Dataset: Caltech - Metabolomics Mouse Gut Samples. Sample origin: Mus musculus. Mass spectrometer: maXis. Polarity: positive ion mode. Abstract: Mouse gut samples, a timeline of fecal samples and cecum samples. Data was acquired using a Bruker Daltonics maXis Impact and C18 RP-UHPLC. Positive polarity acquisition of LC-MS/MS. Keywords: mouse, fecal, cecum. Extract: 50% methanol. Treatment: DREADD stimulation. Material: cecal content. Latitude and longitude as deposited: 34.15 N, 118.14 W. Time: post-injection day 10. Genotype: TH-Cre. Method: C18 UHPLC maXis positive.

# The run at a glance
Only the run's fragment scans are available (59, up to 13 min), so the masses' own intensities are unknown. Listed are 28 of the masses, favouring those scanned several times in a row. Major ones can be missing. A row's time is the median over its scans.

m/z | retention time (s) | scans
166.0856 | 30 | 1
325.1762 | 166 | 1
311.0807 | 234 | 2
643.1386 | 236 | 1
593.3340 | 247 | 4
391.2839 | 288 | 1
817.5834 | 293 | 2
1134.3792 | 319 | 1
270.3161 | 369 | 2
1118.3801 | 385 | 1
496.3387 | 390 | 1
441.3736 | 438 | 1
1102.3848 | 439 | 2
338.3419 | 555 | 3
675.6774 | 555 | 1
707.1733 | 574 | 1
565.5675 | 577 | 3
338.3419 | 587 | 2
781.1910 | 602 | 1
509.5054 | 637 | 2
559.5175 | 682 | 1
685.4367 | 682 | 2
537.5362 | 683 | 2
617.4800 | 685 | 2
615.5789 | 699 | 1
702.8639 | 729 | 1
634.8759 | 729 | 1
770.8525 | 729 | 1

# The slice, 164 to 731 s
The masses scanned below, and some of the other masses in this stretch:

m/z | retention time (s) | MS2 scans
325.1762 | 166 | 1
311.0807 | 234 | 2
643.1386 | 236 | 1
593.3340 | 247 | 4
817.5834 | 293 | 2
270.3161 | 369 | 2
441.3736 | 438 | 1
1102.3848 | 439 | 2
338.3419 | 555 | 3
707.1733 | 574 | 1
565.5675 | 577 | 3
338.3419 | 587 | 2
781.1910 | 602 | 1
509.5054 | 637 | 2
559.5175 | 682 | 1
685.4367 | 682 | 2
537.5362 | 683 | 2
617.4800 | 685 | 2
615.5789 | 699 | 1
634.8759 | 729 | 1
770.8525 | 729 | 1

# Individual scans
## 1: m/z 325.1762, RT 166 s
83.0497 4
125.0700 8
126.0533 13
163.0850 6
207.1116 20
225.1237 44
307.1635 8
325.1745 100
Ion C16H25N2O5+, likely [M+H]+ of C16H24N2O5; structure open. This scan alone may not settle the call.
Candidates for C16H24N2O5 [M+H]+, with the chance of each:
Z-DAP(BOC)-OL, CC(C)(C)OC(=O)NCC(CO)NC(=O)OCc1ccccc1: 0.09
CC(C)(C)OC(=O)NC(CO)CNC(=O)OCc1ccccc1: 0.06
other: 0.85
Assigned peaks:
83.0497 = C5H7O+
125.0700 = C6H9N2O+
126.0533 = C6H8NO2+
163.0850 = C9H11N2O+
207.1116 = C11H15N2O2+
225.1237 = C11H17N2O3+
307.1635 = C16H23N2O4+ loss of H2O
325.1745 = C16H25N2O5+ precursor

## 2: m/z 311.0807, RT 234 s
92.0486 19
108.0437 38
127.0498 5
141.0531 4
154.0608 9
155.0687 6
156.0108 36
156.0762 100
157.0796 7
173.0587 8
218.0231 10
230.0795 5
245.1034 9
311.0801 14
Likely Sulfadimethoxine, COc1cc(NS(=O)(=O)c2ccc(N)cc2)nc(OC)n1 (C12H14N4O4S, [M+H]+). Class: Benzene and substituted derivatives.
Candidates for C12H14N4O4S [M+H]+, with the chance of each:
Sulfadimethoxine, COc1cc(NS(=O)(=O)c2ccc(N)cc2)nc(OC)n1: 0.79
sulphamoprine, COc1cc(OC)nc(NS(=O)(=O)c2ccc(N)cc2)n1: 0.09
Sulfadoxine, COc1ncnc(NS(=O)(=O)c2ccc(N)cc2)c1OC: 0.05
other: 0.07
Assigned peaks:
92.0486 = C6H6N+ (piece *c1ccc(N)cc1)
108.0437 = C6H6NO+
127.0498 = C5H7N2O2+
154.0608 = C6H8N3O2+ (piece *Nc1cc(OC)nc(OC)n1)
155.0687 = C8H11O3+
156.0108 = C6H6NO2S+ (piece *S(=O)(=O)c1ccc(N)cc1)
156.0762 = C6H10N3O2+ (piece *Nc1cc(OC)nc(OC)n1)
218.0231 = C6H8N3O4S+ (piece *S(=O)(=O)Nc1cc(OC)nc(OC)n1)
245.1034 = C12H13N4O2+ loss of H2O2S
311.0801 = C12H15N4O4S+ precursor

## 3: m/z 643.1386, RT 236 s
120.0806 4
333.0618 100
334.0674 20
Elutes with scan 2, and the two masses fit one molecule, C12H14N4O4S, as [M+H]+ there and [2M+Na]+ here. So this ion is probably C24H28N8NaO8S2+.

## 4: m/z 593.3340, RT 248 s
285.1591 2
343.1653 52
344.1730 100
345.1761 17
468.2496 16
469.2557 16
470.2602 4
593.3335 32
Ion C33H45N4O6+, likely [M+H]+ of C33H44N4O6; structure open. Class: Tetrapyrroles and derivatives.
Candidates for C33H44N4O6 [M+H]+, with the chance of each:
CCC1=C(C)C(Cc2[nH]c(C=C3N=C(CC4NC(=O)C(C)C4CC)C(C)=C3CCC(=O)O)c(CCC(=O)O)c2C)NC1=O (in silico): 0.16
other: 0.84
Assigned peaks:
344.1730 = C22H22N3O+
469.2557 = C28H37O6+
593.3335 = C33H45N4O6+ precursor

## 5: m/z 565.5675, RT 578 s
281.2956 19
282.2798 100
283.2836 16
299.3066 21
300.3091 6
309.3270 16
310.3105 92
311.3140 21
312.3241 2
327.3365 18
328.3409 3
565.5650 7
[M+H]+ of C36H72N2O2; probably N-[2-(hexadecanoylamino)ethyl]octadecanamide, CCCCCCCCCCCCCCCCCC(=O)NCCNC(=O)CCCCCCCCCCCCCCC or a near isomer. Class: Fatty Acyls.
Assigned peaks:
281.2956 = C18H37N2+
282.2798 = C18H36NO+
309.3270 = C20H41N2+
310.3105 = C20H40NO+
327.3365 = C20H43N2O+
565.5650 = C36H73N2O2+ precursor

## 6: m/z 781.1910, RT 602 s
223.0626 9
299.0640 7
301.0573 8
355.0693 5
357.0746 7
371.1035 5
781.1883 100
Reads as siloxane background ion.

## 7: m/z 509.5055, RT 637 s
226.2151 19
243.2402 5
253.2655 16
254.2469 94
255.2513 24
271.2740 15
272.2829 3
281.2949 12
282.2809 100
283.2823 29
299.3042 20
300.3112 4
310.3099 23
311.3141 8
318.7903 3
The ion is C32H65N2O2+. Class: Fatty Acyls.
Assigned peaks:
226.2151 = C14H28NO+
243.2402 = C14H31N2O+
254.2469 = C16H32NO+
271.2740 = C16H35N2O+
281.2949 = C18H37N2+
299.3042 = C18H39N2O+
310.3099 = C20H40NO+

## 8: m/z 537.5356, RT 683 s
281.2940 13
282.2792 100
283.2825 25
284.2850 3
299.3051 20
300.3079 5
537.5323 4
[M+H]+ of C34H68N2O2; a weak lead is N-[2-(hexadecanoylamino)ethyl]hexadecanamide, CCCCCCCCCCCCCCCC(=O)NCCNC(=O)CCCCCCCCCCCCCCC or something close to it. Class: Fatty Acyls.
Assigned peaks:
281.2940 = C18H37N2+
282.2792 = C18H36NO+
299.3051 = C18H39N2O+
537.5323 = C34H69N2O2+ precursor

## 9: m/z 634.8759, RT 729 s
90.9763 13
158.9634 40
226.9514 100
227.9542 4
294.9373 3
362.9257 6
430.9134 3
Reads as salt cluster ion.

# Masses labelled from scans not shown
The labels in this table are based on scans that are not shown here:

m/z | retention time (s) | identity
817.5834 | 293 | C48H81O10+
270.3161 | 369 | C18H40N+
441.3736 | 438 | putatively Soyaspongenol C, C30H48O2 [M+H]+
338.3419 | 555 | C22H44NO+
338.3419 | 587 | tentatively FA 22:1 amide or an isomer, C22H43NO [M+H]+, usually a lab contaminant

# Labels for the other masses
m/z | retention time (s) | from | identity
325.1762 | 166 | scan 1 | probably C16H24N2O5 [M+H]+
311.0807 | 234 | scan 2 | likely Sulfadimethoxine, C12H14N4O4S [M+H]+, often an added standard
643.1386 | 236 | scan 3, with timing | probably [2M+Na]+ of the molecule that gives 311.0807 (likely Sulfadimethoxine), often an added standard
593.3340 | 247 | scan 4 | probably C33H44N4O6 [M+H]+
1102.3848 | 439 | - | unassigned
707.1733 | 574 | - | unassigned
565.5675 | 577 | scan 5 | likely N-[2-(hexadecanoylamino)ethyl]octadecanamide or an isomer, C36H72N2O2 [M+H]+, usually a lab contaminant
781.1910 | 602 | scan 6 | probably a siloxane background ion
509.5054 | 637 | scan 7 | C32H65N2O2+
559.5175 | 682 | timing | probably [M+Na]+ of the molecule that gives 537.5362 (tentatively N-[2-(hexadecanoylamino)ethyl]hexadecanamide or an isomer), usually a lab contaminant
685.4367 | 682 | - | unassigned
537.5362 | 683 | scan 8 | tentatively N-[2-(hexadecanoylamino)ethyl]hexadecanamide or an isomer, C34H68N2O2 [M+H]+, usually a lab contaminant
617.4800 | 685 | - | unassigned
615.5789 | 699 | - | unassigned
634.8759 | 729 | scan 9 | probably a salt cluster ion
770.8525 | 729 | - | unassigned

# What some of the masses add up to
- At 234 s, 2 masses probably come from one molecule, likely Sulfadimethoxine (C12H14N4O4S), often an added standard: 311.0807 [M+H]+ and 643.1386 [2M+Na]+.
- At 683 s, 2 masses probably come from one molecule, tentatively N-[2-(hexadecanoylamino)ethyl]hexadecanamide or an isomer (C34H68N2O2), usually a lab contaminant: 537.5362 [M+H]+ and 559.5175 [M+Na]+.